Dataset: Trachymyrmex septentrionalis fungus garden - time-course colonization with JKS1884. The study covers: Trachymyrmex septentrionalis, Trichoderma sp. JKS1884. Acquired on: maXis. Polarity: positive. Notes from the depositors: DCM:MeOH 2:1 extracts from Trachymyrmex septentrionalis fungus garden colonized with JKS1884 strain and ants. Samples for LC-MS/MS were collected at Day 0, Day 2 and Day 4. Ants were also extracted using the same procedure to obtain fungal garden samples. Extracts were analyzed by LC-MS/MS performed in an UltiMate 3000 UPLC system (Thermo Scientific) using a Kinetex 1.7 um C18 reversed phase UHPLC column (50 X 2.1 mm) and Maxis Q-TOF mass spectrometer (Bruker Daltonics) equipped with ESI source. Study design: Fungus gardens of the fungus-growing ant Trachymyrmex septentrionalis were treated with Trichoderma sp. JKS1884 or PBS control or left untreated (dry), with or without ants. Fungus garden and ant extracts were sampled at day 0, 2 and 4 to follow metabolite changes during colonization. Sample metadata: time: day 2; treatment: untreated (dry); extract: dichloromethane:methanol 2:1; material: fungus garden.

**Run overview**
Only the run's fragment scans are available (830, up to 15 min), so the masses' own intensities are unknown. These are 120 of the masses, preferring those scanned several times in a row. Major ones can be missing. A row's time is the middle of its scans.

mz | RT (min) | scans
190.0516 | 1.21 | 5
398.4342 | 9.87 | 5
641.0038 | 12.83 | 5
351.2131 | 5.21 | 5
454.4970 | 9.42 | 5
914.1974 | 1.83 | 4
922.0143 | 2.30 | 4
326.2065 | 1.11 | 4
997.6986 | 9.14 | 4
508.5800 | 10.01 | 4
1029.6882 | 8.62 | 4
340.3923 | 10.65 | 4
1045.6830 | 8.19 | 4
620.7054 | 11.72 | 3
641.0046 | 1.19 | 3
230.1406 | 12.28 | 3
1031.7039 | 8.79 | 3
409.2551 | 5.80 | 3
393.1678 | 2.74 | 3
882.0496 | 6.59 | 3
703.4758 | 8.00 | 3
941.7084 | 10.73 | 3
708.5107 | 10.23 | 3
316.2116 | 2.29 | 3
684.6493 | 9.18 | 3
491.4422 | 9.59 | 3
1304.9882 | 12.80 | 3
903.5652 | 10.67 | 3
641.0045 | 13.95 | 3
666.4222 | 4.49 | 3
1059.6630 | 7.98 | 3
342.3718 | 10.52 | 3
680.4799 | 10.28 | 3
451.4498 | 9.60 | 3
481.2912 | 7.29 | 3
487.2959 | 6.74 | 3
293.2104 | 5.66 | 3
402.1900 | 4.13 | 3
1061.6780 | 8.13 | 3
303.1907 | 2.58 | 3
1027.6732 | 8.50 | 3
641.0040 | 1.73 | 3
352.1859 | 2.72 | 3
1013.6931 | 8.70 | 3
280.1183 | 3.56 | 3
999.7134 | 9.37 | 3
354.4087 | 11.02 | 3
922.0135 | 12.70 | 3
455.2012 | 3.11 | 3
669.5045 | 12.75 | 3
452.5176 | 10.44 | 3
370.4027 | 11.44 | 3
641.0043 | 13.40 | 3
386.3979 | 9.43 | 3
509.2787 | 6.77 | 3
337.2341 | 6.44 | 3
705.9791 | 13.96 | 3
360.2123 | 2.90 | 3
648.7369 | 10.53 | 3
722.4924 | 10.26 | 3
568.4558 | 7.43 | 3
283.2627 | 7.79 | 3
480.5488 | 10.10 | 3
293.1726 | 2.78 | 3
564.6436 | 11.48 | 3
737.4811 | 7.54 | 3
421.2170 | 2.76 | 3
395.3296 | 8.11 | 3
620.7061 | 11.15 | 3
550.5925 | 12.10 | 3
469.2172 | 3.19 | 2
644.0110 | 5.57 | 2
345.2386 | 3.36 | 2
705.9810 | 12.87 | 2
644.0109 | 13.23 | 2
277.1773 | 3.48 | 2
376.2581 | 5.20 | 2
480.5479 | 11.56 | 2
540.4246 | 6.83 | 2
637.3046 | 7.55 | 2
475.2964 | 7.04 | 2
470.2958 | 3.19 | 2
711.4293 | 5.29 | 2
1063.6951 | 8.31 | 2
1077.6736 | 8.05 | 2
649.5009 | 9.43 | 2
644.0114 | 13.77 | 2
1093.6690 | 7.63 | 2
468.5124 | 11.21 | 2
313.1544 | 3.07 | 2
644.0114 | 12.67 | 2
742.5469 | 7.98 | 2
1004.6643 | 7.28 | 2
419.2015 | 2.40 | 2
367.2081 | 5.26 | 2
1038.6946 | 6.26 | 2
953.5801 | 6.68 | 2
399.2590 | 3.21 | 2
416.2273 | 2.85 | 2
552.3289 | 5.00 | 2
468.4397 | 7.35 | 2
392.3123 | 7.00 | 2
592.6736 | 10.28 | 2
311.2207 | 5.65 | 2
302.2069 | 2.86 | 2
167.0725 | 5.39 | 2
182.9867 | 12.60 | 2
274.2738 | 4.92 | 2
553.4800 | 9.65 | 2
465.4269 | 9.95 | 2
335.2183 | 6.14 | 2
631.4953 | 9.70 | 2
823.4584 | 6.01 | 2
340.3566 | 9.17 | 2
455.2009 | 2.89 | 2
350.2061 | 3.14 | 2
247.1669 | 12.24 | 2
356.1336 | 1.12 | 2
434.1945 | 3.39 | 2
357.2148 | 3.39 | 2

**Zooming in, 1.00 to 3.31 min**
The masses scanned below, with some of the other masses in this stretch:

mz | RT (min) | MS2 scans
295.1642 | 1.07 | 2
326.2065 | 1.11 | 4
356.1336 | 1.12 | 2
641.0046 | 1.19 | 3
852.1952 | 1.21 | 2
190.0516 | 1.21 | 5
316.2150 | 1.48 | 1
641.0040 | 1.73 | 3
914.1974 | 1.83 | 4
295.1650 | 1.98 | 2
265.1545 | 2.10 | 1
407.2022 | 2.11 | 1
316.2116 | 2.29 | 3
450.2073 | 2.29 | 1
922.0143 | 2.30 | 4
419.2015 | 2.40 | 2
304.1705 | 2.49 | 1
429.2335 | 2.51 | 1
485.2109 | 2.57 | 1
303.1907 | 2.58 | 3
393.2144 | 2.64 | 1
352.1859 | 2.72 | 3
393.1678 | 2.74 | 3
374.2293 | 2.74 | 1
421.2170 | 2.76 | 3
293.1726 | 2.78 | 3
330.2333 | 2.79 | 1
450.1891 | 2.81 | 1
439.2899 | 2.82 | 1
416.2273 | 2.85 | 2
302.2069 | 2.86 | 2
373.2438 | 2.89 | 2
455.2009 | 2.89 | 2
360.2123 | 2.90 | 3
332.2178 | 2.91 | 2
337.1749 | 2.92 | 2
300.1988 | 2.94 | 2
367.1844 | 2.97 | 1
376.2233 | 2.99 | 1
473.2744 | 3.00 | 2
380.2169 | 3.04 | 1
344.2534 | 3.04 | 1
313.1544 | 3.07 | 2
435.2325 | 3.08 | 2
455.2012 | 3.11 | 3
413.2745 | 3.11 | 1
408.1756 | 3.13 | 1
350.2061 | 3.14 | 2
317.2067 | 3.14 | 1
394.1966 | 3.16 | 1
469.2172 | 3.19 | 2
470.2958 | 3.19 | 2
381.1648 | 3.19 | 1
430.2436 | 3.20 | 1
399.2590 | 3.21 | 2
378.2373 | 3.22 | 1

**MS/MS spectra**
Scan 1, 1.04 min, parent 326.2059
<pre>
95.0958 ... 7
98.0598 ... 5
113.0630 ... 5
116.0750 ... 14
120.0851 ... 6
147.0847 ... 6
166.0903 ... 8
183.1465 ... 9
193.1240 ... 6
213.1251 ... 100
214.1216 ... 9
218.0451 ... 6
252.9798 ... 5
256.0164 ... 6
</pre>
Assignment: C16H28N3O4+; most likely C16H27N3O4 as [M+H]+. No structure assigned.
Structure candidates for C16H27N3O4 [M+H]+, most likely first: 38% Ile-Pro-Pro, CCC(C)C(N)C(=O)N1CCCC1C(=O)N1CCCC1C(=O)O; 28% Leu-Pro-Pro, CC(C)CC(N)C(=O)N1CCCC1C(=O)N1CCCC1C(=O)O; 34% other
Assigned peaks: 98.0598: C5H8NO+; 193.1240: C12H17O2+; 213.1251: C10H17N2O3+

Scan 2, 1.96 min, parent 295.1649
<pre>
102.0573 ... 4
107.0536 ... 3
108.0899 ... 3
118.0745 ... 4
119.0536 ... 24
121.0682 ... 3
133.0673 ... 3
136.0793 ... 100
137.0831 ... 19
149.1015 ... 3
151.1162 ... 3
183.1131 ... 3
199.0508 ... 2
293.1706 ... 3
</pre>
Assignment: The ion is C15H23N2O4+. This scan alone may not settle the call. Much of the strong signal is not assigned to this ion.

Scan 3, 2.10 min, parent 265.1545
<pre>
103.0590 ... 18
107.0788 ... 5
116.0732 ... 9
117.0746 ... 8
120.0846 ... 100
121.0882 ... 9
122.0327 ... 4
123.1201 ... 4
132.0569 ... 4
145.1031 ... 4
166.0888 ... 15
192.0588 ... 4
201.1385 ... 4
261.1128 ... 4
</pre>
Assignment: C14H21N2O3+; most likely C14H20N2O3 as [M+H]+. No structure assigned. Much of the strong signal is not assigned to this ion.

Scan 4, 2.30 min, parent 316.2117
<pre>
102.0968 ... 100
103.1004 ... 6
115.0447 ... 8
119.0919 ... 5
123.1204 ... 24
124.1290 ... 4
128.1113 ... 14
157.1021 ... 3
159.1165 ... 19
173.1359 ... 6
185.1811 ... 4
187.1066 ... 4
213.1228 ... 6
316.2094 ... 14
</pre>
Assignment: Tentative composition C16H30NO5+. This scan alone may not settle the call. Much of the strong signal is not assigned to this ion.

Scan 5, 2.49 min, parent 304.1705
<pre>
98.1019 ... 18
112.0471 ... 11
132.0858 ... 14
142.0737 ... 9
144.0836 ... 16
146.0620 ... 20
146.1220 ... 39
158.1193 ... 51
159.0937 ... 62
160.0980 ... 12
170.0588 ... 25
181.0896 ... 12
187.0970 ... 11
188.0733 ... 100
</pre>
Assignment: Low-mass fragments fit 158.1193 C8H16NO2+.

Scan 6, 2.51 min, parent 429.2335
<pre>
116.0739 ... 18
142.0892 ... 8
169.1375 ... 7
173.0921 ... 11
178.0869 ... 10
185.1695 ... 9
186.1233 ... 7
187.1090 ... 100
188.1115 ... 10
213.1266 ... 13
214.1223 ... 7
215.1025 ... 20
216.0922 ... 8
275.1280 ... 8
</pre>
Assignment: Tentative composition C19H33N4O7+.
Assigned peaks: 173.0921: C7H13N2O3+; 178.0869: C10H12NO2+; 187.1090: C8H15N2O3+; 213.1266: C13H15N3+•; 215.1025: C9H15N2O4+; 275.1280: C16H19O4+

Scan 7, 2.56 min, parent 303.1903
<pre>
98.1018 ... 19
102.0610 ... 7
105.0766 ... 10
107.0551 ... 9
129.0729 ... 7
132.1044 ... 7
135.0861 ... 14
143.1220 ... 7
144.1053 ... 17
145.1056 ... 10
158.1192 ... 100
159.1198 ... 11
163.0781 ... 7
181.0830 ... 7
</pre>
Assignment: Tentative composition C14H27N2O5+.
Assigned peaks: 158.1192: C8H16NO2+; 181.0830: C5H13N2O5+

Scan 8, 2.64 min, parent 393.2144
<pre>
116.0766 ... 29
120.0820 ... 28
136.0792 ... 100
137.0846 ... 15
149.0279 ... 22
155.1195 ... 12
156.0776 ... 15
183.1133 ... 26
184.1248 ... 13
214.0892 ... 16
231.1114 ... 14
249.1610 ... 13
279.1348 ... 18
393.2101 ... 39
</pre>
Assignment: Tentative composition C19H29N4O5+. The call may need more than this one scan.
Assigned peaks: 120.0820: C8H10N+; 155.1195: C8H15N2O+; 156.0776: C6H10N3O2+; 183.1133: C9H15N2O2+; 184.1248: C14H16+•; 249.1610: C14H21N2O2+; 279.1348: C14H19N2O4+

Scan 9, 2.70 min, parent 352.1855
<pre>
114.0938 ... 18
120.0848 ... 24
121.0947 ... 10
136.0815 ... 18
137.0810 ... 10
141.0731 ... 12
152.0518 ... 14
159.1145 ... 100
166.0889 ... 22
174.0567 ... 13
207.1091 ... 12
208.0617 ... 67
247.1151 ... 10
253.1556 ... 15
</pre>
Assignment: C17H26N3O5+; most likely C17H25N3O5 as [M+H]+. No structure assigned. This scan alone may not settle the call.
Structure candidates for C17H25N3O5 [M+H]+, most likely first: 9% Ser-Val-Phe, CC(C)C(NC(=O)C(N)CO)C(=O)NC(Cc1ccccc1)C(=O)O; 7% Val-Ser-Phe, CC(C)C(N)C(=O)NC(CO)C(=O)NC(Cc1ccccc1)C(=O)O; 3% CC(C)C(NC(=O)C(O)CN)C(=O)NC(Cc1ccccc1)C(=O)O; 81% other
Assigned peaks: 137.0810: C5H13O4+; 159.1145: C7H15N2O2+; 174.0567: C10H8NO2+; 208.0617: C10H10NO4+; 253.1556: C13H21N2O3+ (loss of C4H5NO2)

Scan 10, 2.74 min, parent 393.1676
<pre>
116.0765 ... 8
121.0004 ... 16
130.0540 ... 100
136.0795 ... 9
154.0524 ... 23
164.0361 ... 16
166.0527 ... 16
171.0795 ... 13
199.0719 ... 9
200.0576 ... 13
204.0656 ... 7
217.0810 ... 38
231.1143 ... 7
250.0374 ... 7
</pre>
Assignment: C16H29N2O7S+; most likely C16H28N2O7S as [M+H]+. No structure assigned.
Assigned peaks: 130.0540: C8H6N2+•; 136.0795: C5H14NOS+; 154.0524: C10H6N2+•; 164.0361: C8H6NO3+; 166.0527: C11H6N2+•; 199.0719: C8H11N2O4+; 200.0576: C8H10NO5+; 204.0656: C11H10NO3+; 231.1143: C13H15N2O2+

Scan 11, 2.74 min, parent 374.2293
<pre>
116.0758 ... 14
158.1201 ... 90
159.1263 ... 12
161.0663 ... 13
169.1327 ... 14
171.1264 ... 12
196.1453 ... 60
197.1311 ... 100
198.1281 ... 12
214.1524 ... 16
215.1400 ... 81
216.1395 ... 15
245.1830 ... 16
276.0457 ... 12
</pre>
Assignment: Tentative composition C17H32N3O6+. This scan alone may not settle the call.

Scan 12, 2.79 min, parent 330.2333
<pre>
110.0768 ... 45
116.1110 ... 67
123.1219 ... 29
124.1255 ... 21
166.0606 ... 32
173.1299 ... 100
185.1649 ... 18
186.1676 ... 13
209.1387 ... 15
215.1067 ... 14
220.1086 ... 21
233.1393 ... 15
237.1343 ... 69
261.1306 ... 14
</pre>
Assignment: No confident match or formula.

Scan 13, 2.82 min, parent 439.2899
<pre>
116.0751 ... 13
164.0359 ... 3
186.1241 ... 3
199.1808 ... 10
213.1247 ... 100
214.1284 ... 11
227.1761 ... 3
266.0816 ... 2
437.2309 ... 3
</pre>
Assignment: [M+H]+ of C22H38N4O5; a weak lead is CCC(C)C(N)C(=O)NC(CC(C)C)C(=O)N1CCCC1C(=O)N1CCCC1C(=O)O or something close to it. Likely class: Polypeptides.
Structure candidates for C22H38N4O5 [M+H]+, most likely first: 15% CCC(C)C(N)C(=O)NC(CC(C)C)C(=O)N1CCCC1C(=O)N1CCCC1C(=O)O; 6% CCC(C)C(NC(=O)C(N)CC(C)C)C(=O)N1CCCC1C(=O)N1CCCC1C(=O)O (in silico); 5% CC(C)CC(N)C(=O)NC(CC(C)C)C(=O)N1CCCC1C(=O)N1CCCC1C(=O)O (in silico); 4% CCC(C)C(N)C(=O)NC(C(=O)N1CCCC1C(=O)N1CCCC1C(=O)O)C(C)CC (in silico); 70% other
Assigned peaks: 199.1808: C11H23N2O+; 213.1247: C10H17N2O3+

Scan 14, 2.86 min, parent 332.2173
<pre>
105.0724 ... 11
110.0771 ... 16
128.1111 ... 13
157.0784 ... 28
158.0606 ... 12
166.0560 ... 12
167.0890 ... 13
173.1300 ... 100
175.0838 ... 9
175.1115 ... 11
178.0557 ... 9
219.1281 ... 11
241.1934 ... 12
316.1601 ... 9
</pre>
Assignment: C15H30N3O5+; most likely C15H29N3O5 as [M+H]+. No structure assigned. This scan alone may not settle the call.
Structure candidates for C15H29N3O5 [M+H]+, most likely first: 15% Ser-Leu-Leu, CC(C)CC(NC(=O)C(CC(C)C)NC(=O)C(N)CO)C(=O)O; 13% Thr-Val-Leu, CC(C)CC(NC(=O)C(NC(=O)C(N)C(C)O)C(C)C)C(=O)O; 9% Ser-Ile-Ile, CCC(C)C(NC(=O)C(NC(=O)C(N)CO)C(C)CC)C(=O)O; 4% Ser-Leu-Ile, CCC(C)C(NC(=O)C(CC(C)C)NC(=O)C(N)CO)C(=O)O; 4% Ser-Ile-Leu, CCC(C)C(NC(=O)C(N)CO)C(=O)NC(CC(C)C)C(=O)O; 55% other
Assigned peaks: 158.0606: C10H8NO+; 173.1300: C8H17N2O2+; 241.1934: C13H25N2O2+ (loss of C2H5NO3)

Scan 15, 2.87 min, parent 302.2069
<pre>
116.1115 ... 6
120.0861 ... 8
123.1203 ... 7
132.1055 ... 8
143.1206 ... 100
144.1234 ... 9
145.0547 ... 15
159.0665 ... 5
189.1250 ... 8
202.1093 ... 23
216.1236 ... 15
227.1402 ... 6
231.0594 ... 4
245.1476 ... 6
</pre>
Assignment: C14H28N3O4+; most likely C14H27N3O4 as [M+H]+. No structure assigned. Much of the strong signal is not assigned to this ion.

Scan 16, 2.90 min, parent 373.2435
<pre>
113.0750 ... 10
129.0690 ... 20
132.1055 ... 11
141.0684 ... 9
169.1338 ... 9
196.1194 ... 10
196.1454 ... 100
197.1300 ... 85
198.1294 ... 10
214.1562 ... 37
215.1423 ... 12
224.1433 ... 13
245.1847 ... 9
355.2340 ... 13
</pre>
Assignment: [M+H]+ of C17H32N4O5; a weak lead is Gln-Ile-Leu, CCC(C)C(NC(=O)C(N)CCC(N)=O)C(=O)NC(CC(C)C)C(=O)O or something close to it.
Assigned peaks: 169.1338: C9H17N2O+; 196.1194: C7H18NO5+; 196.1454: C10H18N3O+; 197.1300: C10H17N2O2+; 198.1294: C14H16N+; 214.1562: C10H20N3O2+; 224.1433: C16H18N+; 355.2340: C17H31N4O4+ (loss of H2O)

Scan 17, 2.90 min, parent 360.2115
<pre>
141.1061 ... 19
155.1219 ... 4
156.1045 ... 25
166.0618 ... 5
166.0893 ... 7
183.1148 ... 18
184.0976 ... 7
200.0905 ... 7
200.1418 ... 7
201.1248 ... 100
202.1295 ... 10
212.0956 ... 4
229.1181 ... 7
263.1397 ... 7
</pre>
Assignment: C16H30N3O6+; most likely C16H29N3O6 as [M+H]+. No structure assigned.
Assigned peaks: 166.0618: C7H8N3O2+; 183.1148: C9H15N2O2+; 184.0976: C9H14NO3+; 201.1248: C9H17N2O3+; 229.1181: C10H17N2O4+; 263.1397: C14H19N2O3+

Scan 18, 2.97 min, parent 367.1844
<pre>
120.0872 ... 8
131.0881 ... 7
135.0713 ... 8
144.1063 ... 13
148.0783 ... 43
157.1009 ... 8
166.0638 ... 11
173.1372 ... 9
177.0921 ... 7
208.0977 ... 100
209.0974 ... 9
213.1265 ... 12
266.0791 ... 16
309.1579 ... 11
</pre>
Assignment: C18H27N2O6+; most likely C18H26N2O6 as [M+H]+. No structure assigned. This scan alone may not settle the call.
Assigned peaks: 166.0638: C9H10O3+•; 177.0921: C11H13O2+; 208.0977: C11H14NO3+; 209.0974: C15H13O+; 266.0791: C13H14O6+•; 309.1579: C16H23NO5+•

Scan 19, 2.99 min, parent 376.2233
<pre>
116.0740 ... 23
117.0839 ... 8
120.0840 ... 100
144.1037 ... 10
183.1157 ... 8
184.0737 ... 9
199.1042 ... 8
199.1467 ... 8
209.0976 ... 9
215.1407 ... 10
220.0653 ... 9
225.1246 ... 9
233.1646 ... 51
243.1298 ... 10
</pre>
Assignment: Tentative composition C20H30N3O4+. This scan alone may not settle the call. Much of the strong signal is not assigned to this ion.

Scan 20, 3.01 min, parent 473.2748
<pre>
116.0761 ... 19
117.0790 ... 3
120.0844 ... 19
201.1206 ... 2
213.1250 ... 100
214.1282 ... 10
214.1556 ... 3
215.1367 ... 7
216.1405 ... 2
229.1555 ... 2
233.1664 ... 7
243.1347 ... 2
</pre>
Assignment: The ion is C25H37N4O5+. Likely class: Polypeptides.
Assigned peaks: 213.1250: C10H17N2O3+; 233.1664: C14H21N2O+

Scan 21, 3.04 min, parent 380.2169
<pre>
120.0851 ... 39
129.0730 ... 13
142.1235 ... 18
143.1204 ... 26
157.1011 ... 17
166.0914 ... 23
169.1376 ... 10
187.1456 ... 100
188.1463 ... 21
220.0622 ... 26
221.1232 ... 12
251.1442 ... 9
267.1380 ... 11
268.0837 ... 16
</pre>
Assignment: C19H30N3O5+; most likely C19H29N3O5 as [M+H]+. No structure assigned. This scan alone may not settle the call.
Structure candidates for C19H29N3O5 [M+H]+, most likely first: 15% Thr-Leu-Phe, CC(C)CC(NC(=O)C(N)C(C)O)C(=O)NC(Cc1ccccc1)C(=O)O; 10% Thr-Ile-Phe, CCC(C)C(NC(=O)C(N)C(C)O)C(=O)NC(Cc1ccccc1)C(=O)O; 75% other
Assigned peaks: 142.1235: C8H16NO+; 157.1011: C12H13+; 187.1456: C9H19N2O2+; 220.0622: C11H10NO4+; 251.1442: C18H19O+

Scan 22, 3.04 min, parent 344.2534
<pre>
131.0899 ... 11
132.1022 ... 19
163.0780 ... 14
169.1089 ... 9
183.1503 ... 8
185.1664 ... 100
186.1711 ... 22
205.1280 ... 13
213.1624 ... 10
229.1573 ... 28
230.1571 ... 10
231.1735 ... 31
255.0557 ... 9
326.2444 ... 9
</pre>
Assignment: Tentative composition C17H34N3O4+.
Structure candidates for C17H33N3O4 [M+H]+, most likely first: 5% Ile-Val-Leu, CCC(C)C(N)C(=O)NC(C(=O)NC(CC(C)C)C(=O)O)C(C)C; 5% Leu-Val-Ile, CCC(C)C(NC(=O)C(NC(=O)C(N)CC(C)C)C(C)C)C(=O)O; 4% Val-Ile-Ile, CCC(C)C(NC(=O)C(NC(=O)C(N)C(C)C)C(C)CC)C(=O)O; 86% other
Assigned peaks: 132.1022: C6H14NO2+; 183.1503: C10H19N2O+; 185.1664: C10H21N2O+; 229.1573: C11H21N2O3+; 231.1735: C14H21N3+•; 326.2444: C17H32N3O3+ (loss of H2O)

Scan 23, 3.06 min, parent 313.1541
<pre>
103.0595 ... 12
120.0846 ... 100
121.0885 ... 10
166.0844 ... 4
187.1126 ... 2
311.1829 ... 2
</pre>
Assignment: The ion is C18H21N2O3+. This scan alone may not settle the call. Much of the strong signal is not assigned to this ion.

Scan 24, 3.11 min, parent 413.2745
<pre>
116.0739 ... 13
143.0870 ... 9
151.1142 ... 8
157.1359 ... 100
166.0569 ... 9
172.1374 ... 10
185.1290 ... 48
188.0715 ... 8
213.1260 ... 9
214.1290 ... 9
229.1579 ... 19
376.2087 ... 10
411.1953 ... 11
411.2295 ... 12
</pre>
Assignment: The ion is C20H37N4O5+. This scan alone may not settle the call. Much of the strong signal is not assigned to this ion.

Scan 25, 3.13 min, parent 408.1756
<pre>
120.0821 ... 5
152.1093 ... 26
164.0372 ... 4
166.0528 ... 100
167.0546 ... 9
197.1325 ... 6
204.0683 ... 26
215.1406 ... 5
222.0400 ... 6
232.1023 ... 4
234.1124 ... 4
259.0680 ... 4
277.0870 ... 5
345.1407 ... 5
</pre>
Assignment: Tentative composition C19H26N3O7+.
Assigned peaks: 120.0821: C8H10N+; 166.0528: C11H6N2+•; 197.1325: C15H17+; 204.0683: C14H8N2+•; 215.1406: C10H19N2O3+; 222.0400: C10H8NO5+; 277.0870: C18H13O3+

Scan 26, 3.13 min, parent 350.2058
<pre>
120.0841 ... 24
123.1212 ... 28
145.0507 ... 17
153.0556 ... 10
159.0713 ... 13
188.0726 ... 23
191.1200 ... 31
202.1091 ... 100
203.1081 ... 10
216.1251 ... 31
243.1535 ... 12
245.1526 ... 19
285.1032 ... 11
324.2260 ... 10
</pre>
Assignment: Tentative composition C18H28N3O4+. This scan alone may not settle the call.
Structure candidates for C18H27N3O4 [M+H]+, most likely first: 9% Ala-Phe-Leu, CC(C)CC(NC(=O)C(Cc1ccccc1)NC(=O)C(C)N)C(=O)O; 5% Ala-Phe-Ile, CCC(C)C(NC(=O)C(Cc1ccccc1)NC(=O)C(C)N)C(=O)O; 86% other
Assigned peaks: 145.0507: C6H9O4+; 153.0556: C8H9O3+; 188.0726: C11H10NO2+; 191.1200: C11H15N2O+; 202.1091: C9H16NO4+; 203.1081: C13H15O2+; 216.1251: C10H18NO4+; 245.1526: C11H21N2O4+

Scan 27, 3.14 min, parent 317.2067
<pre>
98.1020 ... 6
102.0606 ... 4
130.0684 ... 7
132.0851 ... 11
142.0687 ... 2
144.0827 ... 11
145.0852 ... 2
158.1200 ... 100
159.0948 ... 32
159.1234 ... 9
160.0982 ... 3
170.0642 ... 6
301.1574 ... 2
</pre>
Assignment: The ion is C15H29N2O5+. This scan alone may not settle the call. Much of the strong signal is not assigned to this ion.

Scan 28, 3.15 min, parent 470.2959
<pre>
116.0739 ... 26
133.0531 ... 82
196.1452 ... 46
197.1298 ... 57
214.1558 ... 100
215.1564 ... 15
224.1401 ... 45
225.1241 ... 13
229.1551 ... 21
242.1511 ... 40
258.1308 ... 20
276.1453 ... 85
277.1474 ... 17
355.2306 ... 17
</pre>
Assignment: C22H40N5O6+; most likely C22H39N5O6 as [M+H]+. No structure assigned.
Structure candidates for C22H39N5O6 [M+H]+, most likely first: 9% Gln-Leu-Leu-Pro, CC(C)CC(NC(=O)C(N)CCC(N)=O)C(=O)NC(CC(C)C)C(=O)N1CCCC1C(=O)O; 3% CCC(C)C(NC(=O)C(N)CCC(N)=O)C(=O)NC(CC(C)C)C(=O)N1CCCC1C(=O)O (in silico); 88% other
Assigned peaks: 133.0531: C8H7NO+•; 196.1452: C10H18N3O+; 197.1298: C10H17N2O2+; 214.1558: C10H20N3O2+; 224.1401: C11H18N3O2+; 225.1241: C11H17N2O3+; 229.1551: C11H21N2O3+; 242.1511: C11H20N3O3+; 258.1308: C19H16N+; 276.1453: C12H22NO6+

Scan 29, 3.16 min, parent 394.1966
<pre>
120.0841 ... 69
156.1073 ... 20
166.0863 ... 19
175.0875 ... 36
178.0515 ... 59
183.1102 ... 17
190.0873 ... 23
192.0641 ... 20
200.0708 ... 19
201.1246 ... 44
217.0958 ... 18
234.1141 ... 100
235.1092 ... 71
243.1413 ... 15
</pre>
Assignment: Tentative composition C19H28N3O6+.
Structure candidates for C19H27N3O6 [M+H]+, most likely first: 7% Asp-Leu-Phe, CC(C)CC(NC(=O)C(N)CC(=O)O)C(=O)NC(Cc1ccccc1)C(=O)O; 6% Asp-Phe-Leu, CC(C)CC(NC(=O)C(Cc1ccccc1)NC(=O)C(N)CC(=O)O)C(=O)O; 4% Leu-Asp-Phe, CC(C)CC(N)C(=O)NC(CC(=O)O)C(=O)NC(Cc1ccccc1)C(=O)O; 83% other
Assigned peaks: 166.0863: C9H12NO2+; 175.0875: C10H11N2O+; 178.0515: C9H8NO3+; 190.0873: C11H12NO2+; 200.0708: C12H10NO2+; 201.1246: C9H17N2O3+; 234.1141: C13H16NO3+; 235.1092: C12H15N2O3+

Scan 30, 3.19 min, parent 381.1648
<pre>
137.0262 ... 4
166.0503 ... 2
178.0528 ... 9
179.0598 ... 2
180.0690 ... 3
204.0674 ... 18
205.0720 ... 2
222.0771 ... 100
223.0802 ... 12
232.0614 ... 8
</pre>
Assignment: C18H25N2O7+; most likely C18H24N2O7 as [M+H]+. No structure assigned. Likely class: Carboxylic acids and derivatives.
Assigned peaks: 204.0674: C11H10NO3+; 222.0771: C11H12NO4+; 232.0614: C12H10NO4+

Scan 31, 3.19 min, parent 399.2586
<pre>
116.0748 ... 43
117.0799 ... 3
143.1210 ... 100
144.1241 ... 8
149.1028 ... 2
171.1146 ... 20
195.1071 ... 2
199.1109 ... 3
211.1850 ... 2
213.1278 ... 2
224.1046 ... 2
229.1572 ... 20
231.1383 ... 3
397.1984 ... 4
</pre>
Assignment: C19H35N4O5+; most likely C19H34N4O5 as [M+H]+. No structure assigned. Much of the strong signal is not assigned to this ion.

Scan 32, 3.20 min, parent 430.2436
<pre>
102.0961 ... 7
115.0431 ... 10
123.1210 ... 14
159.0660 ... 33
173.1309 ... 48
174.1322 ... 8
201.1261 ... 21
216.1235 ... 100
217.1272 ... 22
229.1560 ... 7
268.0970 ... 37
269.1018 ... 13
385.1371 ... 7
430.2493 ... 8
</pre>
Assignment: [M+H]+ of C21H35NO8; best candidate, uncertain: COC(=O)CCC(=O)OCCN1C(C)(C)CC(OC(=O)CCC(=O)OC)CC1(C)C.
Structure candidates for C21H35NO8 [M+H]+, most likely first: 63% COC(=O)CCC(=O)OCCN1C(C)(C)CC(OC(=O)CCC(=O)OC)CC1(C)C; 37% other
Assigned peaks: 115.0431: C8H5N+•; 159.0660: C7H11O4+; 216.1235: C10H18NO4+; 268.0970: C13H16O6+•; 430.2493: C21H36NO8+ precursor

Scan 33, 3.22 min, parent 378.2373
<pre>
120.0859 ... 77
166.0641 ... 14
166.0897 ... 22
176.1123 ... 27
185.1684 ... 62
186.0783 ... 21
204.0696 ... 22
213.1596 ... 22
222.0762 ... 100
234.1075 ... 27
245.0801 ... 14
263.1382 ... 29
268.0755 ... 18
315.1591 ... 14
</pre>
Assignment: Tentative composition C20H32N3O4+.

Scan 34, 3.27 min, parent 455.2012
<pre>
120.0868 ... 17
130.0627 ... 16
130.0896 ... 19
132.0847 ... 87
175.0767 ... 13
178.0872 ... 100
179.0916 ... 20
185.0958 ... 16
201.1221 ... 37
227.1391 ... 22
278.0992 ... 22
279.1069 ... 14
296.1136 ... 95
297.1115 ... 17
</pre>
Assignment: Unknown.

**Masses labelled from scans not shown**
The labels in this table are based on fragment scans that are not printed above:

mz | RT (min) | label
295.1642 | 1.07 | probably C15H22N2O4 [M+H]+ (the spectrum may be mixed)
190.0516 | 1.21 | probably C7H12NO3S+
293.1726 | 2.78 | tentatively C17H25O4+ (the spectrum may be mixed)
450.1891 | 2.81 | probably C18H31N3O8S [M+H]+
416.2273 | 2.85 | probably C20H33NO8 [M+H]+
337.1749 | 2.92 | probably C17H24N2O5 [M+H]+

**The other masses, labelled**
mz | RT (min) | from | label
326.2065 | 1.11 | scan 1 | probably C16H27N3O4 [M+H]+
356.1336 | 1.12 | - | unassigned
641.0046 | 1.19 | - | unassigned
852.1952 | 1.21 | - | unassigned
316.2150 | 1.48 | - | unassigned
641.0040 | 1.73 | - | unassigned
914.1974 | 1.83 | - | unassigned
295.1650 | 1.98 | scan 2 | probably C15H23N2O4+ (the spectrum may be mixed)
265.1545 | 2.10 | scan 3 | probably C14H20N2O3 [M+H]+ (the spectrum may be mixed)
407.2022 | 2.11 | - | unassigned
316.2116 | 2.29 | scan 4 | tentatively C16H30NO5+ (the spectrum may be mixed)
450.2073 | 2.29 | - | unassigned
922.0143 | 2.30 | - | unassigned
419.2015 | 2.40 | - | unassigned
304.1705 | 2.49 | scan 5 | unassigned
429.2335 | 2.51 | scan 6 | tentatively C19H33N4O7+
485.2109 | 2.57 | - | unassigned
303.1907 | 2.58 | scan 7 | tentatively C14H27N2O5+
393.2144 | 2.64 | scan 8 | tentatively C19H29N4O5+
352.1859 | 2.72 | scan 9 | probably C17H25N3O5 [M+H]+
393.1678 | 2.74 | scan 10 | probably C16H28N2O7S [M+H]+
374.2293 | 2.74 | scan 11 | tentatively C17H32N3O6+
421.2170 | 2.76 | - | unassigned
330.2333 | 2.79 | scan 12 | unassigned
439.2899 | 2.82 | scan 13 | tentatively CCC(C)C(N)C(=O)NC(CC(C)C)C(=O)N1CCCC1C(=O)N1CCCC1C(=O)O or an isomer, C22H38N4O5 [M+H]+
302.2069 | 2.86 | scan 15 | probably C14H27N3O4 [M+H]+ (the spectrum may be mixed)
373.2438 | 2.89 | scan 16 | tentatively Gln-Ile-Leu or an isomer, C17H32N4O5 [M+H]+
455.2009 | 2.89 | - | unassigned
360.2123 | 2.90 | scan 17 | probably C16H29N3O6 [M+H]+
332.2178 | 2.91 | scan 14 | probably C15H29N3O5 [M+H]+
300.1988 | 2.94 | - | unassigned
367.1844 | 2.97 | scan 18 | probably C18H26N2O6 [M+H]+
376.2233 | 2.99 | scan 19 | tentatively C20H30N3O4+ (the spectrum may be mixed)
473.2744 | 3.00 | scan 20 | C25H37N4O5+
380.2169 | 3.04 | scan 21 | probably C19H29N3O5 [M+H]+
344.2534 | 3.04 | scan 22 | tentatively C17H34N3O4+
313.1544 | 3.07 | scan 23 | probably C18H21N2O3+ (the spectrum may be mixed)
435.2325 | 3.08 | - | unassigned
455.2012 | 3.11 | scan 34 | unassigned
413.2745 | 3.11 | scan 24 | probably C20H37N4O5+ (the spectrum may be mixed)
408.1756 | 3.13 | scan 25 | tentatively C19H26N3O7+
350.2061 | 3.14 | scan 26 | tentatively C18H28N3O4+
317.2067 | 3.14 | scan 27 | probably C15H29N2O5+ (the spectrum may be mixed)
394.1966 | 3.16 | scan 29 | tentatively C19H28N3O6+
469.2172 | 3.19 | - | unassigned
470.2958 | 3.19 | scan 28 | probably C22H39N5O6 [M+H]+
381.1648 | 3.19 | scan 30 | probably C18H24N2O7 [M+H]+
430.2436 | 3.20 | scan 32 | tentatively COC(=O)CCC(=O)OCCN1C(C)(C)CC(OC(=O)CCC(=O)OC)CC1(C)C, C21H35NO8 [M+H]+, usually a lab contaminant
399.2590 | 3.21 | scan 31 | probably C19H34N4O5 [M+H]+ (the spectrum may be mixed)
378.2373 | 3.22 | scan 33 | tentatively C20H32N3O4+